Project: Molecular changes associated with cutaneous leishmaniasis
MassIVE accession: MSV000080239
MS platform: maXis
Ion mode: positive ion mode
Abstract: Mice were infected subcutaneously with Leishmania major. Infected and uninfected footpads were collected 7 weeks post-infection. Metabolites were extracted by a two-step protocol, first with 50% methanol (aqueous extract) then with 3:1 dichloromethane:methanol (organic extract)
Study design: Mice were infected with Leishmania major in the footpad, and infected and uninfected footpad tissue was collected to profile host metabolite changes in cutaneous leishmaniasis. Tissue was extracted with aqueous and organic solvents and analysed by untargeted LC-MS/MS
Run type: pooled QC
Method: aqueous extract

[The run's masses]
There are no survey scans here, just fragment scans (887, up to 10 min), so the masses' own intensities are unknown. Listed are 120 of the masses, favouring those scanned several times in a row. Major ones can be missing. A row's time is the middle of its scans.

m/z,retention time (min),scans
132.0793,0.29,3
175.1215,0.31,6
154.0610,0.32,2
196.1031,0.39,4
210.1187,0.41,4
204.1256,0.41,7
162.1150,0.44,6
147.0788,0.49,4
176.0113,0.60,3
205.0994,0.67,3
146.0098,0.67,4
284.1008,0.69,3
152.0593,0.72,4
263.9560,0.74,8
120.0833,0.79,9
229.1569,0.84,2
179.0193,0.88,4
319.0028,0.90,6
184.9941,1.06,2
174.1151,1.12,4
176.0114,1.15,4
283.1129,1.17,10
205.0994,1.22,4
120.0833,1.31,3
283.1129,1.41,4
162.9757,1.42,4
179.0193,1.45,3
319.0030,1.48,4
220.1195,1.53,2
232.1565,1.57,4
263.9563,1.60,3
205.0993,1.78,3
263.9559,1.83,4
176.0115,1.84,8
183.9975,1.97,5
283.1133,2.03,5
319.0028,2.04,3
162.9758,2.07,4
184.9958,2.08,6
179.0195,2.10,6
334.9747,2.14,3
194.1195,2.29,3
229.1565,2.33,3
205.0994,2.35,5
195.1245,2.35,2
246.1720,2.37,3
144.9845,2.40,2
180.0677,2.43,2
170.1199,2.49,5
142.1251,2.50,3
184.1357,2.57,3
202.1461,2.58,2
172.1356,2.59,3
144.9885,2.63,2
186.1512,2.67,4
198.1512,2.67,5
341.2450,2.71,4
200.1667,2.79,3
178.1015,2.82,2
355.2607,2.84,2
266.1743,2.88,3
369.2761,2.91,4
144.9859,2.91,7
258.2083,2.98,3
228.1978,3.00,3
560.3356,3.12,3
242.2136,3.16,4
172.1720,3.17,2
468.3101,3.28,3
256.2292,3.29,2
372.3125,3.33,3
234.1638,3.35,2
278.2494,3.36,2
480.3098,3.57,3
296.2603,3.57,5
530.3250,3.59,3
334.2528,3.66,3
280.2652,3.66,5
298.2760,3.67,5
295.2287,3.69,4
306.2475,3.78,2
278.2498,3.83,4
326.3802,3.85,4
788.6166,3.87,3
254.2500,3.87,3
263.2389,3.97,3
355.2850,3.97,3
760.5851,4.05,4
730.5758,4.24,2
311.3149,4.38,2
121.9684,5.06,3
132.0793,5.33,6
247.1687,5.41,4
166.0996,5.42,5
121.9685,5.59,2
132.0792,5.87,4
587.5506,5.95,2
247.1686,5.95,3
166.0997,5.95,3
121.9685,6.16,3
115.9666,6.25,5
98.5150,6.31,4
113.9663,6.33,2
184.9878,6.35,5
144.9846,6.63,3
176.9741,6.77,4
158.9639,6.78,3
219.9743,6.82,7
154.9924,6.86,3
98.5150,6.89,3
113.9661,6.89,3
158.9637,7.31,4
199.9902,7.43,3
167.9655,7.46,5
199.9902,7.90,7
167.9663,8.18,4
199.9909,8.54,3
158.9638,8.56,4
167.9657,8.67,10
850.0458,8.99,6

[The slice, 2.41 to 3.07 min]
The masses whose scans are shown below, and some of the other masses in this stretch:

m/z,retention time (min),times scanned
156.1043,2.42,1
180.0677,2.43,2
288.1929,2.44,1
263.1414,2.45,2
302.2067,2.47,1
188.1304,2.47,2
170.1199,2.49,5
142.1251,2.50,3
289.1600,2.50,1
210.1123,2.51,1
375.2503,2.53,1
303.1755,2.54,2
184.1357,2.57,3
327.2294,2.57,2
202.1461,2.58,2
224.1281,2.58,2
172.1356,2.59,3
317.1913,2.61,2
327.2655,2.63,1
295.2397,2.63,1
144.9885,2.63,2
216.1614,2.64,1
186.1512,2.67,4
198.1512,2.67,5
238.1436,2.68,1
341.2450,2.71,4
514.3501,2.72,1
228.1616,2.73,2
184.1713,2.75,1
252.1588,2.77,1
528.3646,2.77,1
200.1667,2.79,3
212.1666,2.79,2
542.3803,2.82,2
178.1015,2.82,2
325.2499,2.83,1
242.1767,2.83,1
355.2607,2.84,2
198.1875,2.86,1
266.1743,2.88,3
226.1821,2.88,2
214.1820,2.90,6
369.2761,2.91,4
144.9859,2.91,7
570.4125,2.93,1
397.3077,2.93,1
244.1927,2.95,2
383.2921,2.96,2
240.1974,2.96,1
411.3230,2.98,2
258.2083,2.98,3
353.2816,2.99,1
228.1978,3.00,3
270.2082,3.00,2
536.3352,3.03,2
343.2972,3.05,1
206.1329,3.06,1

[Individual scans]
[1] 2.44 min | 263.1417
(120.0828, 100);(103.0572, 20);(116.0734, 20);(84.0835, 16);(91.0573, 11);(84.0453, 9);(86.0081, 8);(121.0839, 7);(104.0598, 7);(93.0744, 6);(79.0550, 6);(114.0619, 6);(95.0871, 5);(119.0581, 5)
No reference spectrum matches. No confident formula.

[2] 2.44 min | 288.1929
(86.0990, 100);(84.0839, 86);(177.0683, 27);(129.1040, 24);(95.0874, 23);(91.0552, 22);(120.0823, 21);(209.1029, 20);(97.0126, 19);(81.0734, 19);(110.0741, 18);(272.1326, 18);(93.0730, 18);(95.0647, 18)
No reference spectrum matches. No confident formula.

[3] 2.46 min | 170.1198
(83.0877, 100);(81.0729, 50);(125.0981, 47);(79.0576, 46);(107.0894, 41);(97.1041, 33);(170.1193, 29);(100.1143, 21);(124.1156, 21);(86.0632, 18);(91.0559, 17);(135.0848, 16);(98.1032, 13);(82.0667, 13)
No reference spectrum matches. No confident formula. Precursor loses CH3NO to 125.0981, CH2O2 to 124.1156, C3H9NO2 to 79.0576.

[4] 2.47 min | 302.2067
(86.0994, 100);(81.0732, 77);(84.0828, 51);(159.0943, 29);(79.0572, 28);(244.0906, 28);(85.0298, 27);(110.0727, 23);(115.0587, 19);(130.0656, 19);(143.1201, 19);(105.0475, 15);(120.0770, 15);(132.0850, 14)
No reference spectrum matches. No confident formula.

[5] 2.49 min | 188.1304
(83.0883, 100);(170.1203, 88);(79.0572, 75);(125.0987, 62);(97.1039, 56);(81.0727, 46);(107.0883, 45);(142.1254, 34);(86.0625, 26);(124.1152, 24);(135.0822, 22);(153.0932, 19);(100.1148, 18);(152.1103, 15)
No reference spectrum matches. No confident formula. Precursor loses H2O to 170.1203, H2O + NH3 to 153.0932, CH2O2 to 142.1254, CH2O2 + H2O to 124.1152.

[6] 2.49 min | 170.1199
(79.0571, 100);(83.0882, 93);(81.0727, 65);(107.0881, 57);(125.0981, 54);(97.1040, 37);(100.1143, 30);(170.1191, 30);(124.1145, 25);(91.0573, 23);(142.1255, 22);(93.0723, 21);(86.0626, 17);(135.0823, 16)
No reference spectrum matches. No confident formula. Precursor loses CO to 142.1255, CH3NO to 125.0981, CH2O2 to 124.1145, C3H9NO2 to 79.0571.

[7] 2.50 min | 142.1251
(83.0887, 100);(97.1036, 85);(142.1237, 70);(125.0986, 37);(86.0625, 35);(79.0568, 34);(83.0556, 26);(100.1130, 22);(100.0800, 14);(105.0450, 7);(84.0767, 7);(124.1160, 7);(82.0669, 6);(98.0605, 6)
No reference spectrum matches. No confident formula. Precursor loses NH3 to 125.0986, CH3NO to 97.1036, C4H8 to 86.0625.

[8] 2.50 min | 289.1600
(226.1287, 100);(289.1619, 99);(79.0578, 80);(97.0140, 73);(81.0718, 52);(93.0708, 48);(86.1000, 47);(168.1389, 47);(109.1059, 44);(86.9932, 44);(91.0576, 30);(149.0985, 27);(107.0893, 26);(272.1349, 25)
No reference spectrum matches. No confident formula. Precursor loses NH3 to 272.1349.

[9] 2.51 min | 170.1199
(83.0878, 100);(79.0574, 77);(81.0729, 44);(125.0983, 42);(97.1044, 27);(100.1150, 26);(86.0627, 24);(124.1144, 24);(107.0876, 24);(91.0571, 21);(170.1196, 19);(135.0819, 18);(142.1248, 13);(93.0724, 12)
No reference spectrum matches. No confident formula. Precursor loses H2O + NH3 to 135.0819, CH3NO to 125.0983, CH2O2 to 124.1144, C3H9NO2 to 79.0574.

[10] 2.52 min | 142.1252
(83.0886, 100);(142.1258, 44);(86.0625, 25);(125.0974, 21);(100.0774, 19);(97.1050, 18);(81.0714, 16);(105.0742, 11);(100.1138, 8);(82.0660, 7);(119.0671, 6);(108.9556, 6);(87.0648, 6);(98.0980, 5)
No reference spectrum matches. No confident formula. Precursor loses C3H6 to 100.0774, CH3NO to 97.1050, C4H8 to 86.0625.

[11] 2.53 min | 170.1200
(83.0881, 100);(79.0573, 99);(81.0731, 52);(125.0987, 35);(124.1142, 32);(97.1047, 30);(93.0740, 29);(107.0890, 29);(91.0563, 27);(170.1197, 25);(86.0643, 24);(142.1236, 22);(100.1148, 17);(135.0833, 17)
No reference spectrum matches. No confident formula. Precursor loses H2O + NH3 to 135.0833, CH3NO to 125.0987, CH2O2 to 124.1142, C3H9NO2 to 79.0573.

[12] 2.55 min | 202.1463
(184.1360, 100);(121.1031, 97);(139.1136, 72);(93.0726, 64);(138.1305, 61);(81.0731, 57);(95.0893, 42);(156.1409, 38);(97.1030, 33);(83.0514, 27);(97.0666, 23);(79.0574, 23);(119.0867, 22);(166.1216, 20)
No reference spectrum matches. No confident formula. Precursor loses H2O to 184.1360, CH2O2 to 156.1409, CH2O2 + H2O to 138.1305.

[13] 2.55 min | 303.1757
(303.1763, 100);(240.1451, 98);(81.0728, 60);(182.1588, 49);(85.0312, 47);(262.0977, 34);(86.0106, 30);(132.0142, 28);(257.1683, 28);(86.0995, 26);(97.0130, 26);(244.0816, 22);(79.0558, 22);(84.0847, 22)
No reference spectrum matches. No confident formula. Precursor loses CH2O2 to 257.1683.

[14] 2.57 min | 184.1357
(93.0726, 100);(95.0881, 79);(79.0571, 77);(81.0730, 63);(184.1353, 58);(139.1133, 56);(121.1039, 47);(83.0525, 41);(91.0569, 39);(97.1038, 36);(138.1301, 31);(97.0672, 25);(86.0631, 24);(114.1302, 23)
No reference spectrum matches. No confident formula. Precursor loses CH3NO to 139.1133, CH2O2 to 138.1301, C3H9NO2 to 93.0726.

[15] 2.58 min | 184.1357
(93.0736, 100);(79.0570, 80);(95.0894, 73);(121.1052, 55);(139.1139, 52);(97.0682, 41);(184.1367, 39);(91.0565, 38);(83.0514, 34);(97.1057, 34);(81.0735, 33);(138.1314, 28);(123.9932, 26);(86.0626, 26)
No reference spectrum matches. No confident formula. Precursor loses CH3NO to 139.1139, CH2O2 to 138.1314, C3H9NO2 to 93.0736.

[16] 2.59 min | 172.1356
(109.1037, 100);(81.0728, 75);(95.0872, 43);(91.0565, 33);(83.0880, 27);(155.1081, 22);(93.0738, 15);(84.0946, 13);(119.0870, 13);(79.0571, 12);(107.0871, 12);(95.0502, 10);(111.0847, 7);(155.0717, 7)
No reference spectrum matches. No confident formula. Precursor loses NH3 to 155.1081, C3H9NO2 to 81.0728.

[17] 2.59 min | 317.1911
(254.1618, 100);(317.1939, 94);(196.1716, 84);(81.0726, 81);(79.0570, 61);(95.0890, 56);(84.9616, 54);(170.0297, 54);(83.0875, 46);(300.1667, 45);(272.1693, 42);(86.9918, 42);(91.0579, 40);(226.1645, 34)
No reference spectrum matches. No confident formula. Precursor loses NH3 to 300.1667, CH3NO to 272.1693.

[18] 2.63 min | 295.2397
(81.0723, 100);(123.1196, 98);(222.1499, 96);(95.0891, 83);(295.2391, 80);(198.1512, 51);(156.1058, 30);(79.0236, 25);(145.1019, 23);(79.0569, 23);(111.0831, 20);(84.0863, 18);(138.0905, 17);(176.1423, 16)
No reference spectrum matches. No confident formula.

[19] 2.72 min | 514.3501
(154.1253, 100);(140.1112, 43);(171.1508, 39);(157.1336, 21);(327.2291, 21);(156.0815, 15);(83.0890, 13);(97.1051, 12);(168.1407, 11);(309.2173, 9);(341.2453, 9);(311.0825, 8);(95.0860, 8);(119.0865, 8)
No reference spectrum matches. No confident formula.

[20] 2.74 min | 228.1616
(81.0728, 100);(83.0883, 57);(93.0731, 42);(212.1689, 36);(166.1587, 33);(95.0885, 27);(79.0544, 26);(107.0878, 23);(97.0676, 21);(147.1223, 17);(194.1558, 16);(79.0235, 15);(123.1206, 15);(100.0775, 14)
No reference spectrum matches. No confident formula.

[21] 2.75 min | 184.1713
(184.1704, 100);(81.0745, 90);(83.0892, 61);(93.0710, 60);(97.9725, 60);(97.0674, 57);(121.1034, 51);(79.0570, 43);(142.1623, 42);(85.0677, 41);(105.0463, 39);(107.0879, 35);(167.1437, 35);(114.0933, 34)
Best ion formula, uncertain: C11H22NO+. Some main peaks are unassigned, so the spectrum may be mixed.

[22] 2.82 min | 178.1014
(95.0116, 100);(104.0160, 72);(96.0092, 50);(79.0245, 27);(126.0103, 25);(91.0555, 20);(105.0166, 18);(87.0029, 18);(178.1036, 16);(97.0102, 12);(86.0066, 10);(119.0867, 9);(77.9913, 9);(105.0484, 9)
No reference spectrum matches. No confident formula.

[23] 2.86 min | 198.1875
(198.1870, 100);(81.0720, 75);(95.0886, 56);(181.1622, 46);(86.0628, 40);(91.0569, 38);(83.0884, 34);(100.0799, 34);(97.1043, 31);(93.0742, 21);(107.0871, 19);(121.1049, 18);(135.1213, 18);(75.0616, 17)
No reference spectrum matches. No confident formula. Precursor loses NH3 to 181.1622.

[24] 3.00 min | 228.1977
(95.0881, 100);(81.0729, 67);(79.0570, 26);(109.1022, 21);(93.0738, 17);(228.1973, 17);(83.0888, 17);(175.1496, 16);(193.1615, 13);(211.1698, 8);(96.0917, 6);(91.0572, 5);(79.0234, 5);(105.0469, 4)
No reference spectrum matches. No confident formula. Precursor loses H2O + NH3 to 193.1615.

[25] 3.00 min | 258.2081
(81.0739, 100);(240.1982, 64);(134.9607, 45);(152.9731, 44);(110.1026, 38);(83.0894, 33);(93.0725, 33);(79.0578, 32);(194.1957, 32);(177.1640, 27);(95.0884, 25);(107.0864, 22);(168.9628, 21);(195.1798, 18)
Best ion formula, uncertain: C14H28NO3+. Some main peaks are unassigned, so the spectrum may be mixed.

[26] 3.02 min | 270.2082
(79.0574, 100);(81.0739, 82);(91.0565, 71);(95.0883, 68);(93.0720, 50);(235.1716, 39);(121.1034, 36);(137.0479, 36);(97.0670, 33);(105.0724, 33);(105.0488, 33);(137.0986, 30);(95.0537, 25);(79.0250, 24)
Best ion formula, uncertain: C15H28NO3+. Some main peaks are unassigned, so the spectrum may be mixed.

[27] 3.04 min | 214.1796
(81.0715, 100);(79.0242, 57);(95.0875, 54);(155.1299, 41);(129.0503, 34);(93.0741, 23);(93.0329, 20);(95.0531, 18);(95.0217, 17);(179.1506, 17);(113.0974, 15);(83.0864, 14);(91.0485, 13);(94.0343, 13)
Best ion formula, uncertain: C12H24NO2+.

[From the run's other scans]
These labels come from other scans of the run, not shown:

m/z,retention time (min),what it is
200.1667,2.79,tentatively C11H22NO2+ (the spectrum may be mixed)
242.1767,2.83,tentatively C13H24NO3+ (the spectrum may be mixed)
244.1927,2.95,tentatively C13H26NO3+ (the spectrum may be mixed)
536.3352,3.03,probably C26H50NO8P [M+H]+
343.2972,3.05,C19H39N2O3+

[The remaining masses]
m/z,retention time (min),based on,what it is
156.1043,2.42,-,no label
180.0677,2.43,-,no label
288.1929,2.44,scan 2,no label
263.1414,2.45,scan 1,no label
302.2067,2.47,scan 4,no label
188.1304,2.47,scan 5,no label
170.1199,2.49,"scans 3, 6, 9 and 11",no label
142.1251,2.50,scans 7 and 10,no label
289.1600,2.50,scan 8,no label
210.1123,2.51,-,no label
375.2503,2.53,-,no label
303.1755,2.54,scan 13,no label
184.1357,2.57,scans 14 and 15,no label
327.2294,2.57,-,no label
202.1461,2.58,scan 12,no label
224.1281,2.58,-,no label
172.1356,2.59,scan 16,no label
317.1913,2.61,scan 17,no label
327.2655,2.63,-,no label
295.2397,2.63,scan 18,no label
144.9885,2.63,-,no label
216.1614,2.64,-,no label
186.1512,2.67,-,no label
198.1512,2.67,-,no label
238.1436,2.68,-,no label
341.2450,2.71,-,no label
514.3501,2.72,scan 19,no label
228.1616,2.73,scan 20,no label
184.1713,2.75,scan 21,tentatively C11H22NO+ (the spectrum may be mixed)
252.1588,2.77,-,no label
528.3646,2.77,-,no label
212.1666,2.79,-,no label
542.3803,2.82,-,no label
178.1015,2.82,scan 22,no label
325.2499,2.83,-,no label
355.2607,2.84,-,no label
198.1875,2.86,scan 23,no label
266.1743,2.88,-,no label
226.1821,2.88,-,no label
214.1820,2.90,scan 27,tentatively C12H24NO2+
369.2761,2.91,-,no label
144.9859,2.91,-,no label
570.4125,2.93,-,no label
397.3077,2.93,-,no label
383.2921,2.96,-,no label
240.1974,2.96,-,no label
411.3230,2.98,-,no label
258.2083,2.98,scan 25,tentatively C14H28NO3+ (the spectrum may be mixed)
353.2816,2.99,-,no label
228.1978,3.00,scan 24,no label
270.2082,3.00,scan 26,tentatively C15H28NO3+ (the spectrum may be mixed)
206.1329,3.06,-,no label